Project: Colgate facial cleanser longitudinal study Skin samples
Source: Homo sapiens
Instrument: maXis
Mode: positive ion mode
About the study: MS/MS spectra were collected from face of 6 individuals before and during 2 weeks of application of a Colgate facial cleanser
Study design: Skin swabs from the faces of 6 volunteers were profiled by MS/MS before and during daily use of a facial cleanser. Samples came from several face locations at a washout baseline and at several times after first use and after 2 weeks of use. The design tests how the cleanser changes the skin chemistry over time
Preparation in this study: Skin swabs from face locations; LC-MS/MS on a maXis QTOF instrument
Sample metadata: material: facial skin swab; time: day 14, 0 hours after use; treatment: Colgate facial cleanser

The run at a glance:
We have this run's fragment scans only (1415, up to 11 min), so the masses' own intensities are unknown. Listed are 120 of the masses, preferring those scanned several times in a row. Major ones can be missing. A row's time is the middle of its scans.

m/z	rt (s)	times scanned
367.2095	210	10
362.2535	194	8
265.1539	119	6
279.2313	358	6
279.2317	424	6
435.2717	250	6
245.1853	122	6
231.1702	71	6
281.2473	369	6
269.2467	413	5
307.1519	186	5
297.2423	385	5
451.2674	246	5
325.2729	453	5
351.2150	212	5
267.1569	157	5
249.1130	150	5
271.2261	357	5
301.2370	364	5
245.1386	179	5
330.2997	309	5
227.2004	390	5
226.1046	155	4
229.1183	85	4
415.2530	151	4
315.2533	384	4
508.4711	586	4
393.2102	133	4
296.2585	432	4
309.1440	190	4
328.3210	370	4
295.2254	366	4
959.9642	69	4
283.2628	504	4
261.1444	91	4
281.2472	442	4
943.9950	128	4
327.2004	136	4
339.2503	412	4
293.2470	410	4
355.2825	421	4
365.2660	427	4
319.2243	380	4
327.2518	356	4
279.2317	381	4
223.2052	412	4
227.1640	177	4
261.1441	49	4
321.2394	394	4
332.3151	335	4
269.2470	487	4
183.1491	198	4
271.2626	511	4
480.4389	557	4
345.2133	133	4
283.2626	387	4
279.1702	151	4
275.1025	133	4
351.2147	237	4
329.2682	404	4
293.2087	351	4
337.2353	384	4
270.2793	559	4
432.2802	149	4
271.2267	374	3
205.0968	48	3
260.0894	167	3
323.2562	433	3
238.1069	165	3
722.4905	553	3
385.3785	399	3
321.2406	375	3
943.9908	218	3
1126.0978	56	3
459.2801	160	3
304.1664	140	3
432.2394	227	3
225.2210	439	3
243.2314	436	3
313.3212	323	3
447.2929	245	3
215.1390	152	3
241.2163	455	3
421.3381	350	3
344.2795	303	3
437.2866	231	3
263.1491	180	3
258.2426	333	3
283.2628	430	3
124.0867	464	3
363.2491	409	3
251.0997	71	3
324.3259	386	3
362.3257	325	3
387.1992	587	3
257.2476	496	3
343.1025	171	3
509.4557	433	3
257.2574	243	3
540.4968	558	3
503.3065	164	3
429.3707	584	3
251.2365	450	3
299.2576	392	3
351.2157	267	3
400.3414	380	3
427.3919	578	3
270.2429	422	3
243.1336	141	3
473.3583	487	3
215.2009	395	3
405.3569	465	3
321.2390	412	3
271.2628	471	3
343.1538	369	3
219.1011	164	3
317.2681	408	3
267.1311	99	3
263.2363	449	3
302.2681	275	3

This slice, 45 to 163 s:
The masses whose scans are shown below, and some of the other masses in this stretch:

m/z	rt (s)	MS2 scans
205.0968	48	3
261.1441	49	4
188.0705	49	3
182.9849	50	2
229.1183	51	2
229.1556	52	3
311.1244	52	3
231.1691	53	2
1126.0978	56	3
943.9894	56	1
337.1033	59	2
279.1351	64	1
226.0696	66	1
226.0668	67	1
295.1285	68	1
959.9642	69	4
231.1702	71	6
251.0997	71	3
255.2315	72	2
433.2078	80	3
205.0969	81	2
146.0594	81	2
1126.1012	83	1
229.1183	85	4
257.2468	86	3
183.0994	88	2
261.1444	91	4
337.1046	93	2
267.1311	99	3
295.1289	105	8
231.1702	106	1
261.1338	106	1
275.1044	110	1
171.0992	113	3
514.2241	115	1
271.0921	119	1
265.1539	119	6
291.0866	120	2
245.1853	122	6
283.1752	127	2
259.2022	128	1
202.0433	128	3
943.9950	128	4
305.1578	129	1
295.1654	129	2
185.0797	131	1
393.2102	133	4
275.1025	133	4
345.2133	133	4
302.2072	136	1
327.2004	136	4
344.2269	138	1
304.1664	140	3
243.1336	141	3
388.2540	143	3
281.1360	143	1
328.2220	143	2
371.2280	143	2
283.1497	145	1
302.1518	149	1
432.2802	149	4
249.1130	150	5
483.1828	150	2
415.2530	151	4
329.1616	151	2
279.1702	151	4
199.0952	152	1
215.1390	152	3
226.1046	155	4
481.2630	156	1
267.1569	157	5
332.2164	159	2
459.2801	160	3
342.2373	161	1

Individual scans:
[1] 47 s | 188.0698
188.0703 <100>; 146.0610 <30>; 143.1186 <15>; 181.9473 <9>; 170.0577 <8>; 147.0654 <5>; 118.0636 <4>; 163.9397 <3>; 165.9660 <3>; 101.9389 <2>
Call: Composition C11H10NO2+; not identified further. A better scan would help confirm this.

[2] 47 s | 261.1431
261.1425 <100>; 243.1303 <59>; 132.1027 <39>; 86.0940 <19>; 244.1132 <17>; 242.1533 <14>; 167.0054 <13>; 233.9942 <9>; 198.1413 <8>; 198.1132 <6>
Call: Composition C11H21N2O5+; not identified further.

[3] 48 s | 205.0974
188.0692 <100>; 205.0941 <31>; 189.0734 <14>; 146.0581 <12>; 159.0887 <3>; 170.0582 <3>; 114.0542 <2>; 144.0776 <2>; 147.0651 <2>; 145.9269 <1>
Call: [M+H]+ of C11H12N2O2, probably Tryptophan, NC(Cc1c[nH]c2ccccc12)C(=O)O. A better scan would help confirm this.
Fragment ions: 188.0692 = C11H10NO2+
Chance of each structure for C11H12N2O2 [M+H]+: Tryptophan, NC(Cc1c[nH]c2ccccc12)C(=O)O (71%) | something else (29%)

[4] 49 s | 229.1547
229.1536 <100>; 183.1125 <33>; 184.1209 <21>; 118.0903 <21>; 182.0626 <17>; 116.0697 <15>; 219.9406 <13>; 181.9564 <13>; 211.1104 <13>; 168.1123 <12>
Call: Composition C11H21N2O3+; not identified further. A better scan would help confirm this.

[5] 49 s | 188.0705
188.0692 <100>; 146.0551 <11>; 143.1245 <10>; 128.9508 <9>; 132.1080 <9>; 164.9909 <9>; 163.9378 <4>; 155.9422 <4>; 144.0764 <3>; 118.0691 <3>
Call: Comes out with scan 3, and the two masses fit one molecule, C11H12N2O2, as [M+H]+ there and [M+H-NH3]+ here. That would make the ion C11H10NO2+.

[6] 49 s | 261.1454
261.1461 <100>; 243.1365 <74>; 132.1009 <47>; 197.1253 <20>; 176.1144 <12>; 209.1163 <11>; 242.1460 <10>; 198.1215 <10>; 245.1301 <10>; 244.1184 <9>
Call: Composition C11H21N2O5+; not identified further. A better scan would help confirm this.

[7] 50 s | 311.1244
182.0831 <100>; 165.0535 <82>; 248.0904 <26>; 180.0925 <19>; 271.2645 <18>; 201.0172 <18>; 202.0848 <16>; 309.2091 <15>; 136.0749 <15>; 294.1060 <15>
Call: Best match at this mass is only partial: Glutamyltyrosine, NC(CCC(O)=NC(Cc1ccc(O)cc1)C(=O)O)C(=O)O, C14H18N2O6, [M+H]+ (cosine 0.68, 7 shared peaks). Neutral losses: C5H7NO3 to 182.0831.

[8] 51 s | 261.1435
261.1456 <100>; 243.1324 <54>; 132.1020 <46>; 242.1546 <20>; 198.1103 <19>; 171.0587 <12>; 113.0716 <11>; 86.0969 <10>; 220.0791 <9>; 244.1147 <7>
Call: Likely formula C11H20N2O5 ([M+H]+, ion C11H21N2O5+). Likely class: Carboxylic acids and derivatives. A better scan would help confirm this.
Fragment ions: 86.0969 = C5H12N+ | 113.0716 = C5H9N2O+ | 132.1020 = C6H14NO2+ | 243.1324 = C11H19N2O4+ | 261.1456 = precursor
Chance of each structure for C11H20N2O5 [M+H]+: gamma-Glutamylleucine, CC(C)CC(NC(=O)CCC(N)C(=O)O)C(=O)O (16%) | 2-[[(4S)-4-amino-4-carboxybutanoyl]amino]hexanoic acid, CCCCC(NC(=O)CCC(N)C(=O)O)C(=O)O (6%) | gamma-Glu-Ile, CCC(C)C(NC(=O)CCC(N)C(=O)O)C(=O)O (3%) | CC(C)CN(CC(=O)O)C(=O)C(N)CCC(=O)O (3%) | something else (72%)

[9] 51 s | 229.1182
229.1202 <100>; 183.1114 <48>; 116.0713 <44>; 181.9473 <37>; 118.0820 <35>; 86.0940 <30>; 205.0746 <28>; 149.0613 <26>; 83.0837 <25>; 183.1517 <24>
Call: Likely formula C10H16N2O4 ([M+H]+, ion C10H17N2O4+).

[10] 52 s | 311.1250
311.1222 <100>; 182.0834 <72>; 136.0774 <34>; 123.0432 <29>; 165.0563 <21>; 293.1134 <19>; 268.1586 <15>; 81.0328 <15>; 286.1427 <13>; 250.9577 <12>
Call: [M+H]+ of C14H18N2O6; best candidate, uncertain: Glutamyltyrosine, NC(CCC(=O)NC(Cc1ccc(O)cc1)C(=O)O)C(=O)O. Likely class: Carboxylic acids and derivatives.
Fragment ions: 81.0328 = C5H5O+ | 123.0432 = C7H7O2+ | 293.1134 = C14H17N2O5+ | 311.1222 = precursor
Chance of each structure for C14H18N2O6 [M+H]+: Glutamyltyrosine, NC(CCC(=O)NC(Cc1ccc(O)cc1)C(=O)O)C(=O)O (56%) | alpha-Glutamyl-Tyrosine, NC(CCC(=O)O)C(=O)NC(Cc1ccc(O)cc1)C(=O)O (8%) | something else (36%)

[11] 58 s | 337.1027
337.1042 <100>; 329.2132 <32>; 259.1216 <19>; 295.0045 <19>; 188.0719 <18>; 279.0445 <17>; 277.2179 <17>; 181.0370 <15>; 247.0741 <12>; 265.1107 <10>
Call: Best ion formula, uncertain: C18H18NaO5+. Another ion of the same compound would help confirm this. Much of the strong signal is not assigned to this ion.

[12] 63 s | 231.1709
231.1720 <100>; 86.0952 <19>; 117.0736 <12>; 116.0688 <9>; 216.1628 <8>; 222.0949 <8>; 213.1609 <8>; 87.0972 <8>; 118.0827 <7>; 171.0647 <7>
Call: Likely formula C11H22N2O3 ([M+H]+, ion C11H23N2O3+).

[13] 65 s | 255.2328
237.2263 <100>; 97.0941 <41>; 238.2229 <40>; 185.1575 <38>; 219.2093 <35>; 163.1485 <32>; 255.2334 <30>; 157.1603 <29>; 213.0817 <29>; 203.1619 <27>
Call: Composition C16H31O2+; not identified further. A better scan would help confirm this. Much of the strong signal is not assigned to this ion.

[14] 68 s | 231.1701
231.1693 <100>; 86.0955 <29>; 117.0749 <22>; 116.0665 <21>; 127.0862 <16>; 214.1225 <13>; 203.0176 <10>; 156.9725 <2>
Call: Likely formula C11H22N2O3 ([M+H]+, ion C11H23N2O3+).

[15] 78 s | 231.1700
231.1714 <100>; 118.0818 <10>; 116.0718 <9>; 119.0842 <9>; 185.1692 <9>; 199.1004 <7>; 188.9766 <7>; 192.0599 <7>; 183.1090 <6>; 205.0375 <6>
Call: Composition C11H23N2O3+; not identified further. A better scan would help confirm this.

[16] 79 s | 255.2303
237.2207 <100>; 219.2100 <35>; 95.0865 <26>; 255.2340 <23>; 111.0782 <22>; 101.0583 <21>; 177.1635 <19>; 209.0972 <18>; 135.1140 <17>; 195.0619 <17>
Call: Likely formula C16H30O2 ([M+H]+, ion C16H31O2+).
Fragment ions: 95.0865 = C7H11+ | 101.0583 = C5H9O2+ | 177.1635 = C13H21+ | 219.2100 = C16H27+ | 237.2207 = C16H29O+ | 255.2340 = precursor

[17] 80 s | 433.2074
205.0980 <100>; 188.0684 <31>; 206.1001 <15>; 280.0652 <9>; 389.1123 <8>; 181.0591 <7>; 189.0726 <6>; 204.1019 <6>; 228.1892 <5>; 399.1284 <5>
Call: Likely formula C21H28N4O6 ([M+H]+, ion C21H29N4O6+). A better scan would help confirm this.
Fragment ions: 181.0591 = C8H9N2O3+ | 204.1019 = C12H14NO2+ | 205.0980 = C11H13N2O2+

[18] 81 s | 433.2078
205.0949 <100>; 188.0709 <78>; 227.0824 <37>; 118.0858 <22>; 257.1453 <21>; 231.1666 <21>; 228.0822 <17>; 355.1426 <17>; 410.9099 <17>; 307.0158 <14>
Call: Likely formula C21H28N4O6 ([M+H]+, ion C21H29N4O6+). A better scan would help confirm this.
Fragment ions: 118.0858 = C5H12NO2+ | 188.0709 = C11H10NO2+ | 227.0824 = C13H11N2O2+ | 228.0822 = C17H10N+ | 257.1453 = C7H21N4O6+

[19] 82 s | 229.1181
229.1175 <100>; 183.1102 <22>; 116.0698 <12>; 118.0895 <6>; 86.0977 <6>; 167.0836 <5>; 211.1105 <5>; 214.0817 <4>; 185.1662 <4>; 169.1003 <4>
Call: Composition C10H17N2O4+; not identified further. A better scan would help confirm this.

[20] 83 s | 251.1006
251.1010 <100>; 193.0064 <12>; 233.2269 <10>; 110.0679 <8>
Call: Best ion formula, uncertain: C10H16N2NaO4+. A better scan would help confirm this.

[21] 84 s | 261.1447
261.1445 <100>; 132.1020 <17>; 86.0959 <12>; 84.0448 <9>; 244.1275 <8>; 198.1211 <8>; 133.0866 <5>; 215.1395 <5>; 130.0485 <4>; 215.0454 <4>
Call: Likely formula C11H20N2O5 ([M+H]+, ion C11H21N2O5+). Likely class: Carboxylic acids and derivatives.
Fragment ions: 84.0448 = C4H6NO+ | 86.0959 = C5H12N+ | 130.0485 = C5H8NO3+ | 132.1020 = C6H14NO2+ | 133.0866 = C6H13O3+ | 215.1395 = C10H19N2O3+ | 261.1445 = precursor
Chance of each structure for C11H20N2O5 [M+H]+: gamma-Glu-Ile, CCC(C)C(NC(=O)CCC(N)C(=O)O)C(=O)O (35%) | gamma-Glutamylleucine, CC(C)CC(NC(=O)CCC(N)C(=O)O)C(=O)O (11%) | Glu-Leu, CC(C)CC(NC(=O)C(N)CCC(=O)O)C(=O)O (4%) | something else (50%)

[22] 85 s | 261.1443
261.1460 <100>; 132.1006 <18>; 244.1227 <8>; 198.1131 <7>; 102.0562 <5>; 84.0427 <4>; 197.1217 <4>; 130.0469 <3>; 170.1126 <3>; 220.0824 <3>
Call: Composition C11H21N2O5+; not identified further. A better scan would help confirm this.

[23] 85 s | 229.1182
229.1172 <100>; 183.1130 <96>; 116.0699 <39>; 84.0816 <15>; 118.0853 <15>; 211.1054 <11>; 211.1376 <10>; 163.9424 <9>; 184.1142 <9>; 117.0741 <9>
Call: [M+H]+ of C10H16N2O4; a weak lead is Pyroglutamylvaline, CC(C)C(NC(=O)C1CCC(=O)N1)C(=O)O or something close to it. Likely class: Carboxylic acids and derivatives.
Fragment ions: 84.0816 = C5H10N+ | 116.0699 = C5H10NO2+ | 118.0853 = C5H12NO2+ | 183.1130 = C9H15N2O2+ | 229.1172 = precursor
Chance of each structure for C10H16N2O4 [M+H]+: Pyroglutamylvaline, CC(C)C(NC(=O)C1CCC(=O)N1)C(=O)O (31%) | 3-(3,6-dioxo-5-propan-2-ylpiperazin-2-yl)propanoic acid, CC(C)C1NC(=O)C(CCC(=O)O)NC1=O (11%) | something else (58%)

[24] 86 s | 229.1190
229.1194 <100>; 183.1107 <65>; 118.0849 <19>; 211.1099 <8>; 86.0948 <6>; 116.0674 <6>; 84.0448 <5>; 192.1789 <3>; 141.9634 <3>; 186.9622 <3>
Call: Composition C10H17N2O4+; not identified further. A better scan would help confirm this.

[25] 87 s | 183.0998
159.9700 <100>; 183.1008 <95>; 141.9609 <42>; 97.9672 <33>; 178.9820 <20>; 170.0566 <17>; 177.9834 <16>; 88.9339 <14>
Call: Likely inorganic or metal-containing ion.

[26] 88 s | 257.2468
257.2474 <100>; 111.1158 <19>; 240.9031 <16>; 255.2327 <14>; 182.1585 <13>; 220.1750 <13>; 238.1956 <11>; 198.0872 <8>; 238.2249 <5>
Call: Best ion formula, uncertain: C16H33O2+.

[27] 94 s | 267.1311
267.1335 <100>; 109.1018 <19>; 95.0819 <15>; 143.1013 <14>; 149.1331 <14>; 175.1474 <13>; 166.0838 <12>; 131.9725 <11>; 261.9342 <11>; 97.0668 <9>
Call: Best ion formula, uncertain: C13H19N2O4+. A better scan would help confirm this.

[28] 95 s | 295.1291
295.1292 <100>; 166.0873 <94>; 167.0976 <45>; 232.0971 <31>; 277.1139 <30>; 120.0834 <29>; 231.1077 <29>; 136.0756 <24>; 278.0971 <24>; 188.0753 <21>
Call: [M+H]+ of C14H18N2O5; a weak lead is Glutamylphenylalanine, NC(CCC(=O)NC(Cc1ccccc1)C(=O)O)C(=O)O or something close to it.

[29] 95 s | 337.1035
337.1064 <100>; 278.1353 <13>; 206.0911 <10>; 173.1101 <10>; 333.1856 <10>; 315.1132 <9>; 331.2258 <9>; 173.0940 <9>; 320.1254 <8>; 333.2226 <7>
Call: Best ion formula, uncertain: C18H18NaO5+. Another ion of the same compound would help confirm this.

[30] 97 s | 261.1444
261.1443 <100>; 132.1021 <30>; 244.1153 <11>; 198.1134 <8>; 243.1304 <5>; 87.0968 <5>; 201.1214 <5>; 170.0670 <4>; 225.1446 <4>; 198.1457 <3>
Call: [M+H]+ of C11H20N2O5; a weak lead is gamma-Glutamylleucine, CC(C)CC(NC(=O)CCC(N)C(=O)O)C(=O)O or something close to it. Likely class: Carboxylic acids and derivatives.
Fragment ions: 132.1021 = C6H14NO2+ | 198.1134 = C10H16NO3+ | 201.1214 = C9H17N2O3+ | 261.1443 = precursor

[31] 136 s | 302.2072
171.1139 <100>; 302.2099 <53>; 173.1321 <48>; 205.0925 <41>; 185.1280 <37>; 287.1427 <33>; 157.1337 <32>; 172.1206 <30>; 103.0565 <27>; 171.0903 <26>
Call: No annotation.

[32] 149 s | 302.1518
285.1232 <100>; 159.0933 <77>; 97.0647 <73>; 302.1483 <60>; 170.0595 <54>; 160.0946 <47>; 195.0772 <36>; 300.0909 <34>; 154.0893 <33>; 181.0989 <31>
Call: Best ion formula, uncertain: C16H20N3O3+. A better scan would help confirm this.

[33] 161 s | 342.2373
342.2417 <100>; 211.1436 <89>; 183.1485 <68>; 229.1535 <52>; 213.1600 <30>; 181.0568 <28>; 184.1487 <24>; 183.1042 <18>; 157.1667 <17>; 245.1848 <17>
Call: Ranked ion formulas (unconfirmed): C17H32N3O4+, score 0.15.

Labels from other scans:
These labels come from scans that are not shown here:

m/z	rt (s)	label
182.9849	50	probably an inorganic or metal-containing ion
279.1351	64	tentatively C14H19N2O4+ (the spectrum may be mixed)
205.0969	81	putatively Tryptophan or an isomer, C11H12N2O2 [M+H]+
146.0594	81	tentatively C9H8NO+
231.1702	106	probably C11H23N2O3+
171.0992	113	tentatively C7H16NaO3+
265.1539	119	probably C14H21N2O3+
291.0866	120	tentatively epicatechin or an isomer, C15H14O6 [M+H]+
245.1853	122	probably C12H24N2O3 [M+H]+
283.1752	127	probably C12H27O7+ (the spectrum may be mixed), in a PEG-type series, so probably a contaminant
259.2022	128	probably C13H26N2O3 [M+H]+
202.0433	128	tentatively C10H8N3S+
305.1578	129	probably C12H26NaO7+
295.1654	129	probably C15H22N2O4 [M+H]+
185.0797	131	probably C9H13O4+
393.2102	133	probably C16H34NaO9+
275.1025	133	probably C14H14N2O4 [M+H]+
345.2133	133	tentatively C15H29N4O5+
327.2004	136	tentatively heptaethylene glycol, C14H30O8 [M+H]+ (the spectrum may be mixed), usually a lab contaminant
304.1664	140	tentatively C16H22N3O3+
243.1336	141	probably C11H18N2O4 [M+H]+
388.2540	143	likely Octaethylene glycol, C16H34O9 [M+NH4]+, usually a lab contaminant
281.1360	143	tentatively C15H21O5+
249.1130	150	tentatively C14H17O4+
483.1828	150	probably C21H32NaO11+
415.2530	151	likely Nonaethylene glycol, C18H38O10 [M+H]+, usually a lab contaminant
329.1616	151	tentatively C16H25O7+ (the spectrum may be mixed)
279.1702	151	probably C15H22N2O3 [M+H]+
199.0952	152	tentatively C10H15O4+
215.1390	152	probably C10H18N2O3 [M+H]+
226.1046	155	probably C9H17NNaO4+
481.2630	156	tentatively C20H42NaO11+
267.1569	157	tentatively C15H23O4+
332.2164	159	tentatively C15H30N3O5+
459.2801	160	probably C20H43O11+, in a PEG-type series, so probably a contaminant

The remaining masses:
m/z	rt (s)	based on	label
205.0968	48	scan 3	likely Tryptophan, C11H12N2O2 [M+H]+
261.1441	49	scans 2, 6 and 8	probably C11H20N2O5 [M+H]+
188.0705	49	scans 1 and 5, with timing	probably [M+H-NH3]+ of the molecule that gives 205.0968 (likely Tryptophan)
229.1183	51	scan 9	probably C10H16N2O4 [M+H]+
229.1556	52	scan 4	probably C11H21N2O3+
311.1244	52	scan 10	tentatively Glutamyltyrosine, C14H18N2O6 [M+H]+
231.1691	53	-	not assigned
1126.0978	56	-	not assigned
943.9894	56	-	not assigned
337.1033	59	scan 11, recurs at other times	tentatively C18H18NaO5+ (the spectrum may be mixed) (perhaps background, or a peak's tail)
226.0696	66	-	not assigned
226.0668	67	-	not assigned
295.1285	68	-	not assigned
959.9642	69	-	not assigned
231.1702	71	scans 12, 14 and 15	probably C11H22N2O3 [M+H]+
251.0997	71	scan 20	tentatively C10H16N2NaO4+
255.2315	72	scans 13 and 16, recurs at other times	probably C16H30O2 [M+H]+ (perhaps background, or a peak's tail)
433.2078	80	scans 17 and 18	probably C21H28N4O6 [M+H]+
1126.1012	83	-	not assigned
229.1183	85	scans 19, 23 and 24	tentatively Pyroglutamylvaline or an isomer, C10H16N2O4 [M+H]+
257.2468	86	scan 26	tentatively C16H33O2+
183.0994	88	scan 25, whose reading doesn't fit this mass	not assigned
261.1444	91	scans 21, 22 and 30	tentatively gamma-Glutamylleucine or an isomer, C11H20N2O5 [M+H]+
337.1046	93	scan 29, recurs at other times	tentatively C18H18NaO5+ (perhaps background, or a peak's tail)
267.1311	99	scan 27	tentatively C13H19N2O4+
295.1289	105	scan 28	tentatively Glutamylphenylalanine or an isomer, C14H18N2O5 [M+H]+
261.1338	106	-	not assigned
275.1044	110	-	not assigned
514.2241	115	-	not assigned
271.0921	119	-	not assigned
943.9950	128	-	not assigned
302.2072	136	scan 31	not assigned
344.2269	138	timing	probably [M+NH4]+ of the molecule that gives 327.2004 (tentatively heptaethylene glycol), usually a lab contaminant
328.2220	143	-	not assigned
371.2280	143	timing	probably [M+H]+ of the molecule that gives 388.2540 (likely Octaethylene glycol), usually a lab contaminant
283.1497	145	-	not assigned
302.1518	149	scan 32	tentatively C16H20N3O3+
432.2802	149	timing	probably [M+NH4]+ of the molecule that gives 415.2530 (likely Nonaethylene glycol), usually a lab contaminant
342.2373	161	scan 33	not assigned

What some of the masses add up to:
- At 48 s, 2 masses probably come from one molecule, likely Tryptophan (C11H12N2O2): 205.0968 [M+H]+ and 188.0705 [M+H-NH3]+.
- At 136 s, 2 masses probably come from one molecule, tentatively heptaethylene glycol (C14H30O8), usually a lab contaminant: 327.2004 [M+H]+ and 344.2269 [M+NH4]+.
- At 143 s, 2 masses probably come from one molecule, likely Octaethylene glycol (C16H34O9), usually a lab contaminant: 388.2540 [M+NH4]+ and 371.2280 [M+H]+.
- At 151 s, 2 masses probably come from one molecule, likely Nonaethylene glycol (C18H38O10), usually a lab contaminant: 415.2530 [M+H]+ and 432.2802 [M+NH4]+.